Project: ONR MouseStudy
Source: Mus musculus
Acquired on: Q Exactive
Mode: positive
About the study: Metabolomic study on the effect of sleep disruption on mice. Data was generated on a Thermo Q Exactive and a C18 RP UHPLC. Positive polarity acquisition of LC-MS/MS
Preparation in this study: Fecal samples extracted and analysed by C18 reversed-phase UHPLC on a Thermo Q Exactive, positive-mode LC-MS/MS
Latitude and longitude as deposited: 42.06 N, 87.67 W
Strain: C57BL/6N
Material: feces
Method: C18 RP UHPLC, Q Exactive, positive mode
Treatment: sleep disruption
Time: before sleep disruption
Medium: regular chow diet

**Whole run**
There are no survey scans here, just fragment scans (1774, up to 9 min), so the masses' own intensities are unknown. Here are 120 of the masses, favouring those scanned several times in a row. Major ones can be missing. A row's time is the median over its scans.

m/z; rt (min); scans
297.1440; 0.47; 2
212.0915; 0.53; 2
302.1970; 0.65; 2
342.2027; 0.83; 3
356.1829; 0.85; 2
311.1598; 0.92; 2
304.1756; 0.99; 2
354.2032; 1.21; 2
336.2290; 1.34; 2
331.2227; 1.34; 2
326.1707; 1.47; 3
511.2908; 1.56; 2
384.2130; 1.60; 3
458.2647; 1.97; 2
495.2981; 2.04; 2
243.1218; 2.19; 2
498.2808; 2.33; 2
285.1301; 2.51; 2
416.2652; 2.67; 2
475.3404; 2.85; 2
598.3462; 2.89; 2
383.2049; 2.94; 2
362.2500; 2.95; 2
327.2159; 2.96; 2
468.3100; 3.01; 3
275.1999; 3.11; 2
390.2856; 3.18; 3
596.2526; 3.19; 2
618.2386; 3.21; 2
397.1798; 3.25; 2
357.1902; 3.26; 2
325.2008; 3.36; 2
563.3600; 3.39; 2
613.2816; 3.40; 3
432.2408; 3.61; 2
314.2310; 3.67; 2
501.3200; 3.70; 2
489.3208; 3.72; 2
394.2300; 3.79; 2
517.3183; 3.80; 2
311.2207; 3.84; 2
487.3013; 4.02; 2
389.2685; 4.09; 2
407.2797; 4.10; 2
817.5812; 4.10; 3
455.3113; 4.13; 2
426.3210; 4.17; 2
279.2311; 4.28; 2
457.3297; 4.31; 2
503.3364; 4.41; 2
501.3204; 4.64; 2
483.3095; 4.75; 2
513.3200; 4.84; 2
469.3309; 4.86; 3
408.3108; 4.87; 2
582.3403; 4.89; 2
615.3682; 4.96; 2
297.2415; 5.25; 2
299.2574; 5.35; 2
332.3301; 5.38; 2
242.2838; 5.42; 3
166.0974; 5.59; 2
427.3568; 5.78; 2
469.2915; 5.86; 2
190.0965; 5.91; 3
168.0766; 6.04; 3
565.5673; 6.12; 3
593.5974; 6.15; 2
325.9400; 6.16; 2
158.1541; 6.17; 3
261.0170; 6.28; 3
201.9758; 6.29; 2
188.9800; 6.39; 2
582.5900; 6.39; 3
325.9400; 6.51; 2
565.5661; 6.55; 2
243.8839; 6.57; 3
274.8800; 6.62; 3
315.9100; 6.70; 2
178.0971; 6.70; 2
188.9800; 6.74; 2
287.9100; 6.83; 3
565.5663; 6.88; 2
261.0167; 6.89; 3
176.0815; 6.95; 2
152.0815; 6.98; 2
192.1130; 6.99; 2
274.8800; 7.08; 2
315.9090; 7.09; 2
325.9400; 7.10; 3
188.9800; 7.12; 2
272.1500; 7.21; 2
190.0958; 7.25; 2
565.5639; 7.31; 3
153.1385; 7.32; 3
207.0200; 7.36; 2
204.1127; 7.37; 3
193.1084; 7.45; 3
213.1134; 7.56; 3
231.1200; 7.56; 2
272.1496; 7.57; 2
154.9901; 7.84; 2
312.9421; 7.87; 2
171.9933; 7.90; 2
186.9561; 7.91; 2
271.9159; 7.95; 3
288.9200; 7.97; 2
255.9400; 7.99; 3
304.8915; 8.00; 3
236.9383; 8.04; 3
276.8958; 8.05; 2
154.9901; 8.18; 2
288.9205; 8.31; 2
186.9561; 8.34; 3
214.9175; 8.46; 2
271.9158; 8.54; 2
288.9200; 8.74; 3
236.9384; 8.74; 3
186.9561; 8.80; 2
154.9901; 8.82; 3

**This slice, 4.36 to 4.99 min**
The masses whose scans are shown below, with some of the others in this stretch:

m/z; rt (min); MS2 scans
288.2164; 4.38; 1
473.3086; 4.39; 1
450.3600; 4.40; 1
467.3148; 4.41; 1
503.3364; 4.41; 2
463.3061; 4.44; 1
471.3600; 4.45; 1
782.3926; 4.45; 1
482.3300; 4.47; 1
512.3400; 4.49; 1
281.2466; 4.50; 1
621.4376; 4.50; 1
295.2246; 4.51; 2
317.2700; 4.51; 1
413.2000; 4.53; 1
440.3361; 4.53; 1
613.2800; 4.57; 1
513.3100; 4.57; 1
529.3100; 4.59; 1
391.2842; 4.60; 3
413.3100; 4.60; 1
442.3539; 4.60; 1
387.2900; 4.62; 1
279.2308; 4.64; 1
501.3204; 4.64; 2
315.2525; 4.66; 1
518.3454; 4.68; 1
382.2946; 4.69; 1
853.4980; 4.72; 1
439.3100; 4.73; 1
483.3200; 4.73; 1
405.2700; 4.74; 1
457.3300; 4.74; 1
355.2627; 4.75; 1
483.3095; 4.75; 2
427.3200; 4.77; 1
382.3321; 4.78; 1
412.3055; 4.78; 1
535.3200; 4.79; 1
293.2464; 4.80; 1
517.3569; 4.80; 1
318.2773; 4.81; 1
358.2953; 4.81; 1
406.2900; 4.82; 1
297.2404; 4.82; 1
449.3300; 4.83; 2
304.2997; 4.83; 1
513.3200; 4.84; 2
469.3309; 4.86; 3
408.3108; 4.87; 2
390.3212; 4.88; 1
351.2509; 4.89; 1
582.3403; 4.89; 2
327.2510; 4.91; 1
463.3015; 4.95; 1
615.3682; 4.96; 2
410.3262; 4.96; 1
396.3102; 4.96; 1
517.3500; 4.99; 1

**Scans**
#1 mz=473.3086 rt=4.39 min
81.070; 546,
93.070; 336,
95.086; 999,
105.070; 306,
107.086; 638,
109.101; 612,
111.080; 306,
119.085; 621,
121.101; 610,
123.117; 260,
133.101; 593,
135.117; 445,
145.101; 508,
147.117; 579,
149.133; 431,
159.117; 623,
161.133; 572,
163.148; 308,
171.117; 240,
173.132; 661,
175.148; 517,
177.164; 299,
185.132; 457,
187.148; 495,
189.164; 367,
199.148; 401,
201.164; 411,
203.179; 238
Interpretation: Low-mass fragments fit 173.132 C13H17+, 171.117 C13H15+, 163.148 C12H19+, 161.133 C12H17+, 159.117 C12H15+, 149.133 C11H17+, 147.117 C11H15+, 145.101 C11H13+, 135.117 C10H15+, 133.101 C10H13+, 123.117 C9H15+, 119.085 C9H11+, 109.101 C8H13+, 107.086 C8H11+, 105.070 C8H9+, 95.086 C7H11+, 93.070 C7H9+, 81.070 C6H9+. Candidate ion formulas, none certain: C25H45O8+, score 0.28.

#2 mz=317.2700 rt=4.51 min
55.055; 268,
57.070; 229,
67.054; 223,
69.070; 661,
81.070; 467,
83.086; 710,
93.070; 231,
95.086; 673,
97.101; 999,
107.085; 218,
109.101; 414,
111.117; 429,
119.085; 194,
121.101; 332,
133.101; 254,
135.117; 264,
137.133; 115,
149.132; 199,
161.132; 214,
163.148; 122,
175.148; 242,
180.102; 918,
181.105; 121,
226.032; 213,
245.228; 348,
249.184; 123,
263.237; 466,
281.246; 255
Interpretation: [M+H]+ of C18H36O4; probably 9,10-Dihydroxystearic acid, CCCCCCCCC(O)C(O)CCCCCCCC(=O)O or a near isomer. Estimated probability 0.82.
Assigned peaks:
55.055 C4H7+
57.070 C4H9+
67.054 C5H7+
69.070 C5H9+
81.070 C6H9+
83.086 C6H11+
93.070 C7H9+
95.086 C7H11+
97.101 C7H13+
107.085 C8H11+
109.101 C8H13+
111.117 C8H15+
119.085 C9H11+
133.101 C10H13+
135.117 C10H15+
137.133 C10H17+
149.132 C11H17+
161.132 C12H17+
163.148 C12H19+
245.228 C18H29+
263.237 C18H31O+ (3 H2O lost)
281.246 C18H33O2+ (2 H2O lost)

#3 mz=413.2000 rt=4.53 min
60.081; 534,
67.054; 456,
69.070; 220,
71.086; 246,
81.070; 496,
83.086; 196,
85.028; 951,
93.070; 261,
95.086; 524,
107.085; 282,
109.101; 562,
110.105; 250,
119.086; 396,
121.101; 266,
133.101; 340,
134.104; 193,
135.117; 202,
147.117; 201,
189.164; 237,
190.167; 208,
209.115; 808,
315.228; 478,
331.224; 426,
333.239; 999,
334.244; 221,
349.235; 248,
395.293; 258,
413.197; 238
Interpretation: Ion C19H34NaO6S+, likely [M+Na]+ of C19H34O6S; structure open. Estimated probability 0.90.
Assigned peaks:
67.054 C5H7+
69.070 C5H9+
71.086 C5H11+
81.070 C6H9+
83.086 C6H11+
85.028 C4H5O2+
93.070 C7H9+
95.086 C7H11+
107.085 C8H11+
109.101 C8H13+
119.086 C9H11+
133.101 C10H13+
135.117 C10H15+
147.117 C11H15+
189.164 C14H21+
209.115 C10H18NaO3+
315.228 C19H32NaO2+ (H2O4S lost)
331.224 C19H32NaO3+ (H2O3S lost)
333.239 C19H34NaO3+ (SO3 lost)
349.235 C19H34NaO4+ (O2S lost)
413.197 C19H34NaO6S+ precursor

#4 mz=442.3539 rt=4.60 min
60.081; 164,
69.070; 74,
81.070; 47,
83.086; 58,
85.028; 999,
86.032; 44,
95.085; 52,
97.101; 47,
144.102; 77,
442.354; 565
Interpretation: acylcarnitine; CAR 18:1;O; C25H47NO5; [M+H]+.
Assigned peaks:
60.081 C3H10N+
69.070 C5H9+
81.070 C6H9+
83.086 C6H11+
85.028 C4H5O2+
95.085 C7H11+
97.101 C7H13+
144.102 C7H14NO2+
442.354 C25H48NO5+ precursor

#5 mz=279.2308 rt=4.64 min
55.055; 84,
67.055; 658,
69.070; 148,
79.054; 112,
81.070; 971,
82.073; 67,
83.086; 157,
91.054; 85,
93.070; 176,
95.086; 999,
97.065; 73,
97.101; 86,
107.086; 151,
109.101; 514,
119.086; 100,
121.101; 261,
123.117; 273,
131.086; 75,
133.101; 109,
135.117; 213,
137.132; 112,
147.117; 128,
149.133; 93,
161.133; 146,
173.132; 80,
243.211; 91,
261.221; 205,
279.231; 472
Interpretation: Composition C18H31O2+; not identified further. Estimated probability 1.00. Class: Fatty Acyls.
Assigned peaks:
55.055 C4H7+
67.055 C5H7+
69.070 C5H9+
79.054 C6H7+
81.070 C6H9+
83.086 C6H11+
91.054 C7H7+
93.070 C7H9+
95.086 C7H11+
97.065 C6H9O+
97.101 C7H13+
107.086 C8H11+
109.101 C8H13+
119.086 C9H11+
123.117 C9H15+
131.086 C10H11+
133.101 C10H13+
135.117 C10H15+
137.132 C10H17+
147.117 C11H15+
149.133 C11H17+
161.133 C12H17+
243.211 C18H27+ (2 H2O lost)
261.221 C18H29O+ (H2O lost)
279.231 C18H31O2+ precursor

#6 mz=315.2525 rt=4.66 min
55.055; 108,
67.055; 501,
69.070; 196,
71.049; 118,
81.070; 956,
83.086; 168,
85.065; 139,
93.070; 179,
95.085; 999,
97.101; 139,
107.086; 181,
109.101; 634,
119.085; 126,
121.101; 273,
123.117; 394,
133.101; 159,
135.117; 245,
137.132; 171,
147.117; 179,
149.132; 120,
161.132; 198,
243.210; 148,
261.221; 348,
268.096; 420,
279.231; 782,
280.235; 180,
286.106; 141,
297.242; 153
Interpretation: Ion C18H35O4+, likely [M+H]+ of C18H34O4; structure open. Estimated probability 0.80.
Ranked candidates for C18H34O4 [M+H]+:
10% 18-hydroxy-(9,10)-epoxy-octadecanoate, O=C(O)CCCCCCCC1OC1CCCCCCCCO
90% not listed
Assigned peaks:
55.055 C4H7+
67.055 C5H7+
69.070 C5H9+
71.049 C4H7O+
81.070 C6H9+
83.086 C6H11+
85.065 C5H9O+
93.070 C7H9+
95.085 C7H11+
97.101 C7H13+
107.086 C8H11+
109.101 C8H13+
119.085 C9H11+
123.117 C9H15+
133.101 C10H13+
135.117 C10H15+
137.132 C10H17+
147.117 C11H15+
149.132 C11H17+
161.132 C12H17+
243.210 C18H27+
261.221 C18H29O+ (3 H2O lost)
279.231 C18H31O2+ (2 H2O lost)
297.242 C18H33O3+ (H2O lost)

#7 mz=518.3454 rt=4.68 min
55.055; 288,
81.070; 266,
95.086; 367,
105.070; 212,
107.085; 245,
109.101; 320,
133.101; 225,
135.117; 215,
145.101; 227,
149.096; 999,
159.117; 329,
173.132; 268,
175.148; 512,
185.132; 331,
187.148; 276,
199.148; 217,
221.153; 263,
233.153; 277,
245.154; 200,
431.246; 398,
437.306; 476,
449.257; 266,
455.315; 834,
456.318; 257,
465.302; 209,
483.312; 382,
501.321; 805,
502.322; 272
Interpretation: Ion C30H48NO6+, likely [M+NH4]+ of C30H44O6; structure open. Estimated probability 0.98.
Assigned peaks:
55.055 C4H7+
81.070 C6H9+
95.086 C7H11+
105.070 C8H9+
107.085 C8H11+
109.101 C8H13+
133.101 C10H13+
135.117 C10H15+
145.101 C11H13+
149.096 C10H13O+
159.117 C12H15+
173.132 C13H17+
175.148 C13H19+
185.132 C14H17+
187.148 C14H19+
199.148 C15H19+
221.153 C14H21O2+
233.153 C15H21O2+
245.154 C16H21O2+
431.246 C25H35O6+ (C5H13N lost)
437.306 C29H41O3+
455.315 C29H43O4+ (CH5NO2 lost)
465.302 C30H41O4+ (2 H2O + NH3 lost)
483.312 C30H43O5+ (H2O + NH3 lost)
501.321 C30H45O6+ (NH3 lost)

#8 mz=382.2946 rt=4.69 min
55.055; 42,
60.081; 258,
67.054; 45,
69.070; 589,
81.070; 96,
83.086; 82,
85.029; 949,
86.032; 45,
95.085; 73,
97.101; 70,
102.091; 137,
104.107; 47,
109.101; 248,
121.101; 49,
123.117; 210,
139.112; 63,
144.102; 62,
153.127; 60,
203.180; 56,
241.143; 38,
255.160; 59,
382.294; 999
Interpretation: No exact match. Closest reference: CAR 18:2 ([M+H]+ 424.3421), shifted by -42.0470 (-C3H6). Formula C22H39NO4, [M+H]+. Treat the relationship as a lead only.
Assigned peaks:
55.055 C4H7+
60.081 C3H10N+
67.054 C5H7+
69.070 C5H9+
81.070 C6H9+
83.086 C6H11+
85.029 C4H5O2+
95.085 C7H11+
97.101 C7H13+
109.101 C8H13+
123.117 C9H15+
144.102 C7H14NO2+
203.180 C15H23+
382.294 C22H40NO4+ precursor

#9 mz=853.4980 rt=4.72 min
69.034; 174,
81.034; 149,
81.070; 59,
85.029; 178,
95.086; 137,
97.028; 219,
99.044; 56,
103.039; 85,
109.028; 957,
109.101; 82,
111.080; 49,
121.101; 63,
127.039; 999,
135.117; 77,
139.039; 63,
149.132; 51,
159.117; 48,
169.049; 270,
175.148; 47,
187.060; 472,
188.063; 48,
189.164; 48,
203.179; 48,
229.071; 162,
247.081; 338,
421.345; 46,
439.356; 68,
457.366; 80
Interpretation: Ion C45H73O15+, likely [M+H]+ of C45H72O15; structure open. Estimated probability 0.96.
Assigned peaks:
69.034 C4H5O+
81.034 C5H5O+
81.070 C6H9+
85.029 C4H5O2+
95.086 C7H11+
97.028 C5H5O2+
99.044 C5H7O2+
103.039 C4H7O3+
109.028 C6H5O2+
109.101 C8H13+
111.080 C7H11O+
127.039 C6H7O3+
135.117 C10H15+
139.039 C7H7O3+
149.132 C11H17+
159.117 C12H15+
169.049 C8H9O4+
175.148 C13H19+
187.060 C8H11O5+
189.164 C14H21+
203.179 C15H23+
229.071 C10H13O6+
247.081 C10H15O7+
421.345 C30H45O+
439.356 C30H47O2+
457.366 C30H49O3+

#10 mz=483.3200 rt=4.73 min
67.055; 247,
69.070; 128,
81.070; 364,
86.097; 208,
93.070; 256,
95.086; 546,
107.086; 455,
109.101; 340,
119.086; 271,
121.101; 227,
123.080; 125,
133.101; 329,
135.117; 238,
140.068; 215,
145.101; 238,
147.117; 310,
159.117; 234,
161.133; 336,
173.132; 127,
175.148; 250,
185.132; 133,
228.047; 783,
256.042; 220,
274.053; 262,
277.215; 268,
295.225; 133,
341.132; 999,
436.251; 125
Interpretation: Low-mass fragments fit 173.132 C13H17+, 161.133 C12H17+, 159.117 C12H15+, 147.117 C11H15+, 145.101 C11H13+, 135.117 C10H15+, 133.101 C10H13+, 119.086 C9H11+, 109.101 C8H13+, 107.086 C8H11+, 95.086 C7H11+, 93.070 C7H9+, 86.097 C5H12N+, 81.070 C6H9+, 69.070 C5H9+, 67.055 C5H7+. Commonly read as 86.097 (leucine or isoleucine immonium), though other structures fit.

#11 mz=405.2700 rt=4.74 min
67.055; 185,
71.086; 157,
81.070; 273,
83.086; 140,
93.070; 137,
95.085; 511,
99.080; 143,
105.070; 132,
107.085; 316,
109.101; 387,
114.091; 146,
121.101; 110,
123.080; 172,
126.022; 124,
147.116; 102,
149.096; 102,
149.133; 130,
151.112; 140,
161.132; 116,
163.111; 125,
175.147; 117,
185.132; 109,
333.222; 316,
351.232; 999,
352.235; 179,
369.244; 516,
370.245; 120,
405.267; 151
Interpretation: Low-mass fragments fit 149.133 C11H17+, 109.101 C8H13+, 107.085 C8H11+, 105.070 C8H9+, 95.085 C7H11+, 93.070 C7H9+, 83.086 C6H11+, 81.070 C6H9+, 71.086 C5H11+, 67.055 C5H7+.

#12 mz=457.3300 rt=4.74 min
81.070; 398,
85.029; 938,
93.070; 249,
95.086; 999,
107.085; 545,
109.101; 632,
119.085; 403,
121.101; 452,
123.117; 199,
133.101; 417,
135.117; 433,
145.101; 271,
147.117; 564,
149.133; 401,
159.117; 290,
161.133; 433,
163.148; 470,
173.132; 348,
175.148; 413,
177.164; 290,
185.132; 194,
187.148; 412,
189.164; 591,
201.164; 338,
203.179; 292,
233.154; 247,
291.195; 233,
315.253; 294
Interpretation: Composition C29H45O4+; not identified further. Estimated probability 1.00.
Assigned peaks:
81.070 C6H9+
85.029 C4H5O2+
93.070 C7H9+
95.086 C7H11+
107.085 C8H11+
109.101 C8H13+
119.085 C9H11+
123.117 C9H15+
133.101 C10H13+
135.117 C10H15+
145.101 C11H13+
147.117 C11H15+
149.133 C11H17+
159.117 C12H15+
161.133 C12H17+
163.148 C12H19+
173.132 C13H17+
175.148 C13H19+
177.164 C13H21+
185.132 C14H17+
187.148 C14H19+
189.164 C14H21+
201.164 C15H21+
203.179 C15H23+
233.154 C15H21O2+
291.195 C18H27O3+
315.253 C18H35O4+

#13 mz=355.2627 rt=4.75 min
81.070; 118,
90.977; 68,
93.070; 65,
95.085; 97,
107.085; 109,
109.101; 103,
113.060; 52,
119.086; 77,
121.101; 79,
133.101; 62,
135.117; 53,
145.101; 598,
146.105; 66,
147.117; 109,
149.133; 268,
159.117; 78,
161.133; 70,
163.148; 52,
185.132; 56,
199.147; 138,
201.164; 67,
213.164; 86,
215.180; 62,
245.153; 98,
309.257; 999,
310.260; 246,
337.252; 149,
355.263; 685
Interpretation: Composition C24H35O2+; not identified further. Estimated probability 1.00.
Assigned peaks:
81.070 C6H9+
93.070 C7H9+
95.085 C7H11+
107.085 C8H11+
109.101 C8H13+
113.060 C6H9O2+
119.086 C9H11+
133.101 C10H13+
135.117 C10H15+
145.101 C11H13+
147.117 C11H15+
149.133 C11H17+
159.117 C12H15+
161.133 C12H17+
163.148 C12H19+
185.132 C14H17+
199.147 C15H19+
201.164 C15H21+
213.164 C16H21+
215.180 C16H23+
245.153 C16H21O2+
309.257 C23H33+ (CH2O2 lost)
337.252 C24H33O+ (H2O lost)
355.263 C24H35O2+ precursor

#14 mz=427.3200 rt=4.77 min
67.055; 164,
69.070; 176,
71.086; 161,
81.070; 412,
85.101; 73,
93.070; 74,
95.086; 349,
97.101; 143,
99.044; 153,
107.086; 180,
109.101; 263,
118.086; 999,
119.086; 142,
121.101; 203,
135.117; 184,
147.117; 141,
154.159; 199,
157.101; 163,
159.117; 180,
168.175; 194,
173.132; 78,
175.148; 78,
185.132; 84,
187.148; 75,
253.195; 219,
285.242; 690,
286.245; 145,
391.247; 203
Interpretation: Composition C28H43O3+; not identified further. Estimated probability 0.99.
Assigned peaks:
67.055 C5H7+
69.070 C5H9+
71.086 C5H11+
81.070 C6H9+
85.101 C6H13+
93.070 C7H9+
95.086 C7H11+
97.101 C7H13+
99.044 C5H7O2+
107.086 C8H11+
109.101 C8H13+
119.086 C9H11+
135.117 C10H15+
147.117 C11H15+
157.101 C12H13+
159.117 C12H15+
173.132 C13H17+
175.148 C13H19+
185.132 C14H17+
187.148 C14H19+
253.195 C19H25+
285.242 C17H33O3+

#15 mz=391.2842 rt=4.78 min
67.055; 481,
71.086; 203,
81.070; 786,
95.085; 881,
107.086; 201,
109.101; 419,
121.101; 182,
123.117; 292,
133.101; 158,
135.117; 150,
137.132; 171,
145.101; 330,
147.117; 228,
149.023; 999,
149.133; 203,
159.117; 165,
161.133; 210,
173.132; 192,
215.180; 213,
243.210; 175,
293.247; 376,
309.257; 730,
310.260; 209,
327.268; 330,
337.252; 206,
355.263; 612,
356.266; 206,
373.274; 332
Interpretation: Composition C24H39O4+; not identified further. Estimated probability 0.99.
Assigned peaks:
67.055 C5H7+
71.086 C5H11+
81.070 C6H9+
95.085 C7H11+
107.086 C8H11+
109.101 C8H13+
123.117 C9H15+
133.101 C10H13+
135.117 C10H15+
137.132 C10H17+
145.101 C11H13+
147.117 C11H15+
149.023 C8H5O3+
149.133 C11H17+
159.117 C12H15+
161.133 C12H17+
173.132 C13H17+
215.180 C16H23+
243.210 C18H27+
293.247 C19H33O2+ (C5H6O2 lost)
309.257 C23H33+
327.268 C23H35O+ (CH2O2 + H2O lost)
337.252 C24H33O+ (3 H2O lost)
355.263 C24H35O2+ (2 H2O lost)
373.274 C24H37O3+ (H2O lost)

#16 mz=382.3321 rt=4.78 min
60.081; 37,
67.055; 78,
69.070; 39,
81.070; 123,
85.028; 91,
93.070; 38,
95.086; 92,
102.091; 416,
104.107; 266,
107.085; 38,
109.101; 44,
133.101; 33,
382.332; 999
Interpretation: Composition C23H44NO3+; not identified further. Estimated probability 1.00.
Assigned peaks:
60.081 C3H10N+
67.055 C5H7+
69.070 C5H9+
81.070 C6H9+
85.028 C4H5O2+
93.070 C7H9+
95.086 C7H11+
102.091 C5H12NO+
104.107 C5H14NO+
107.085 C8H11+
109.101 C8H13+
133.101 C10H13+
382.332 C23H44NO3+ precursor

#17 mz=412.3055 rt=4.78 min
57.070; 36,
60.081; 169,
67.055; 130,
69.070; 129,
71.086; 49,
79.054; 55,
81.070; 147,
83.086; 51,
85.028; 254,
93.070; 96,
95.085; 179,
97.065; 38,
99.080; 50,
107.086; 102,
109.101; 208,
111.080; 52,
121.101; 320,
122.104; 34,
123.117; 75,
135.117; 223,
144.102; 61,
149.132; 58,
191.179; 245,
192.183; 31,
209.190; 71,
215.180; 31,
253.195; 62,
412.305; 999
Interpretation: Level 3: CAR 16:2;O | C23H41NO5 | [M+H]+. The places of the oxygens and of any double bond are not determined.
Assigned peaks:
57.070 C4H9+
60.081 C3H10N+
67.055 C5H7+
69.070 C5H9+
71.086 C5H11+
79.054 C6H7+
81.070 C6H9+
83.086 C6H11+
85.028 C4H5O2+
93.070 C7H9+
95.085 C7H11+
97.065 C6H9O+
99.080 C6H11O+
107.086 C8H11+
109.101 C8H13+
111.080 C7H11O+
123.117 C9H15+
135.117 C10H15+
144.102 C7H14NO2+
149.132 C11H17+
191.179 C14H23+
209.190 C14H25O+
215.180 C16H23+
412.305 C23H42NO5+ precursor

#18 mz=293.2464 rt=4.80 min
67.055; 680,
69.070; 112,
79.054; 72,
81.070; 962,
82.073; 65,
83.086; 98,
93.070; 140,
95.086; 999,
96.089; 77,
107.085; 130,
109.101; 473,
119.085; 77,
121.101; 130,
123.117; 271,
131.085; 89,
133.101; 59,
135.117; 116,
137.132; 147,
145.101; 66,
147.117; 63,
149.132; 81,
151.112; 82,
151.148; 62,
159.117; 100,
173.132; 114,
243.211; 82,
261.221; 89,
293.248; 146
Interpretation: Composition C19H33O2+; not identified further. Estimated probability 1.00.
Assigned peaks:
67.055 C5H7+
69.070 C5H9+
79.054 C6H7+
81.070 C6H9+
83.086 C6H11+
93.070 C7H9+
95.086 C7H11+
107.085 C8H11+
109.101 C8H13+
119.085 C9H11+
123.117 C9H15+
131.085 C10H11+
133.101 C10H13+
135.117 C10H15+
137.132 C10H17+
145.101 C11H13+
147.117 C11H15+
149.132 C11H17+
151.112 C10H15O+
151.148 C11H19+
159.117 C12H15+
243.211 C18H27+
261.221 C18H29O+ (CH4O lost)
293.248 C19H33O2+ precursor

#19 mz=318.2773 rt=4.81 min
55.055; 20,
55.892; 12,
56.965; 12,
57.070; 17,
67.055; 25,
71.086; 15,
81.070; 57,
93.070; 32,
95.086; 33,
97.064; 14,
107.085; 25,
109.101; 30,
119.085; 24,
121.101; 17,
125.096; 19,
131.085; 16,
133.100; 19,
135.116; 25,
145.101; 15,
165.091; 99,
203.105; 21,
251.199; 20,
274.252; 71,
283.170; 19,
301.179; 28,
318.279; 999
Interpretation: Low-mass fragments fit 131.085 C10H11+, 119.085 C9H11+, 109.101 C8H13+, 107.085 C8H11+, 95.086 C7H11+, 93.070 C7H9+, 81.070 C6H9+, 71.086 C5H11+, 67.055 C5H7+, 57.070 C4H9+, 55.055 C4H7+.

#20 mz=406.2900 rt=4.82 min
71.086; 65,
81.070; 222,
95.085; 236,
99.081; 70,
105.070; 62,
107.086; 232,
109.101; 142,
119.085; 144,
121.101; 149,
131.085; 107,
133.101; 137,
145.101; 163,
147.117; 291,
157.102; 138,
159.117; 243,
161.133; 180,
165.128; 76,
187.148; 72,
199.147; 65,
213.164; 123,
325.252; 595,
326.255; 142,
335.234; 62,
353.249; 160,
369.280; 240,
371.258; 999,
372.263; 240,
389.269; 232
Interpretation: Low-mass fragments fit 161.133 C12H17+, 159.117 C12H15+, 157.102 C12H13+, 147.117 C11H15+, 145.101 C11H13+, 133.101 C10H13+, 131.085 C10H11+, 119.085 C9H11+, 109.101 C8H13+, 107.086 C8H11+, 105.070 C8H9+, 95.085 C7H11+, 81.070 C6H9+, 71.086 C5H11+.

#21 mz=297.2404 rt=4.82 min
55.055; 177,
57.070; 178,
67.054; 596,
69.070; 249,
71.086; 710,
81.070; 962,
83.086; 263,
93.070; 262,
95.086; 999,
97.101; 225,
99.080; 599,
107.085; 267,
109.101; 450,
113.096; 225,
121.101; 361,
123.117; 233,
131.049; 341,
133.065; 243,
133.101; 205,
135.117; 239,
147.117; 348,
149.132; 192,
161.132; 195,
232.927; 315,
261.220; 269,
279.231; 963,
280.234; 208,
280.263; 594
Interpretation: Composition C18H33O3+; not identified further. Estimated probability 1.00.
Assigned peaks:
55.055 C4H7+
57.070 C4H9+
67.054 C5H7+
69.070 C5H9+
71.086 C5H11+
81.070 C6H9+
83.086 C6H11+
93.070 C7H9+
95.086 C7H11+
97.101 C7H13+
99.080 C6H11O+
107.085 C8H11+
109.101 C8H13+
113.096 C7H13O+
123.117 C9H15+
133.065 C9H9O+
133.101 C10H13+
135.117 C10H15+
147.117 C11H15+
149.132 C11H17+
161.132 C12H17+
261.220 C18H29O+ (2 H2O lost)
279.231 C18H31O2+ (H2O lost)

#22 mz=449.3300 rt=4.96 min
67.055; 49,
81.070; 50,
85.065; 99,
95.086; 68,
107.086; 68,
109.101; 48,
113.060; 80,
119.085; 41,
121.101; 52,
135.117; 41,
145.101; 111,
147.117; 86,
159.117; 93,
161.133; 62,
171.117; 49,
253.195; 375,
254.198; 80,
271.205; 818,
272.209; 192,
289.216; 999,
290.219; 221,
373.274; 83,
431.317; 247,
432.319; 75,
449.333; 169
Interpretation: Ion C27H45O5+, likely [M+H]+ of C27H44O5; structure open. Estimated probability 0.99. Class: Steroids and steroid derivatives.
Assigned peaks:
67.055 C5H7+
81.070 C6H9+
85.065 C5H9O+
95.086 C7H11+
107.086 C8H11+
109.101 C8H13+
113.060 C6H9O2+
119.085 C9H11+
135.117 C10H15+
145.101 C11H13+
147.117 C11H15+
159.117 C12H15+
161.133 C12H17+
171.117 C13H15+
271.205 C19H27O+
289.216 C19H29O2+
373.274 C24H37O3+ (C3H8O2 lost)
431.317 C27H43O4+ (H2O lost)

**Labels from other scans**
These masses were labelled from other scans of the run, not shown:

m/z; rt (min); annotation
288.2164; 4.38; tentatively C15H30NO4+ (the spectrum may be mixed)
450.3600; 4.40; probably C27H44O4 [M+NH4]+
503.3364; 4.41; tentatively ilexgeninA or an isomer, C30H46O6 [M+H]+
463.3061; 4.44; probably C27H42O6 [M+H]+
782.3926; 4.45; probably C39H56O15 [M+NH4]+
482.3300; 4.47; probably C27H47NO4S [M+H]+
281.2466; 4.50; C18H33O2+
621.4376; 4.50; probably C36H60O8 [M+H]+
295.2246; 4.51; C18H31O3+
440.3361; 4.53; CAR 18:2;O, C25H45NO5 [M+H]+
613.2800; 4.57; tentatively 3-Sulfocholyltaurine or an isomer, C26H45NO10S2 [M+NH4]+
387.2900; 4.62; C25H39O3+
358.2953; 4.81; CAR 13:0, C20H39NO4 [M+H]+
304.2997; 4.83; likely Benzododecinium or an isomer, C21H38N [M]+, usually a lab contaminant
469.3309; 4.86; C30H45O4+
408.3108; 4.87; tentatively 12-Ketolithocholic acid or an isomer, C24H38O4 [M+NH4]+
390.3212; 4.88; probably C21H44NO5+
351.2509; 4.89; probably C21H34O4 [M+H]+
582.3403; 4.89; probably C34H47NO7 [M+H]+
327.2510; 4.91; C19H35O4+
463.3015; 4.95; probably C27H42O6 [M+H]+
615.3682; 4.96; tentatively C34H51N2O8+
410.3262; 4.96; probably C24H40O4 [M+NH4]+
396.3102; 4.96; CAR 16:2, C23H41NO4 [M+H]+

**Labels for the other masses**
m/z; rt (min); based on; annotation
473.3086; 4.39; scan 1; unlabelled
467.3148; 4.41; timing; probably [M+H-2H2O]+ of the molecule that gives 503.3364 (tentatively ilexgeninA or an isomer)
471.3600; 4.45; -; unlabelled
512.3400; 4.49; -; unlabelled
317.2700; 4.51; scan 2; likely 9,10-Dihydroxystearic acid or an isomer, C18H36O4 [M+H]+
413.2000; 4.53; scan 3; probably C19H34O6S [M+Na]+
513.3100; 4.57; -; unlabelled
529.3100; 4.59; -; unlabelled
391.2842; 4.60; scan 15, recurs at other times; C24H39O4+ (perhaps background, or a peak's tail)
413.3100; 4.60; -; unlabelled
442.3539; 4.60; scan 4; CAR 18:1;O, C25H47NO5 [M+H]+
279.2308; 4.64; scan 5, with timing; probably [M+H-2H2O]+ of the molecule that gives 315.2525 (C18H34O4)
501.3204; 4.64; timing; probably [M+H]+ of the molecule that gives 518.3454 (C30H44O6)
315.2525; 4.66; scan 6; probably C18H34O4 [M+H]+
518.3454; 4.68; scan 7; probably C30H44O6 [M+NH4]+
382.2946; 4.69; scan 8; probably C22H39NO4 [M+H]+
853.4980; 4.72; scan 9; probably C45H72O15 [M+H]+
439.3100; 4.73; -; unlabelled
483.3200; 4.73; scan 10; unlabelled
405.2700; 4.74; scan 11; unlabelled
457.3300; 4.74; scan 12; C29H45O4+
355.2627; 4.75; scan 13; C24H35O2+
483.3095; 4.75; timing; probably [M+H-H2O]+ of the molecule that gives 518.3454 (C30H44O6)
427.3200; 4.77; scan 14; C28H43O3+
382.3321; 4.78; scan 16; C23H44NO3+
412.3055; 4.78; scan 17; CAR 16:2;O, C23H41NO5 [M+H]+
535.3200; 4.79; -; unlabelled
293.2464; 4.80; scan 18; C19H33O2+
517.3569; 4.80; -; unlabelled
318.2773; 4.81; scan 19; unlabelled
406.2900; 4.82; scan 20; unlabelled
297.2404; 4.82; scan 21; C18H33O3+
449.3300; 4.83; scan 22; probably C27H44O5 [M+H]+
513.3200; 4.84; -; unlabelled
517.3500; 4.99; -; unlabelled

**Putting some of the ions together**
- At 4.41 min, 2 masses probably come from one molecule, tentatively ilexgeninA or an isomer (C30H46O6): 503.3364 [M+H]+ and 467.3148 [M+H-2H2O]+.
- At 4.66 min, 2 masses probably come from one molecule, C18H34O4: 315.2525 [M+H]+ and 279.2308 [M+H-2H2O]+.
- At 4.68 min, 3 masses probably come from one molecule, C30H44O6: 518.3454 [M+NH4]+, 501.3204 [M+H]+ and 483.3095 [M+H-H2O]+.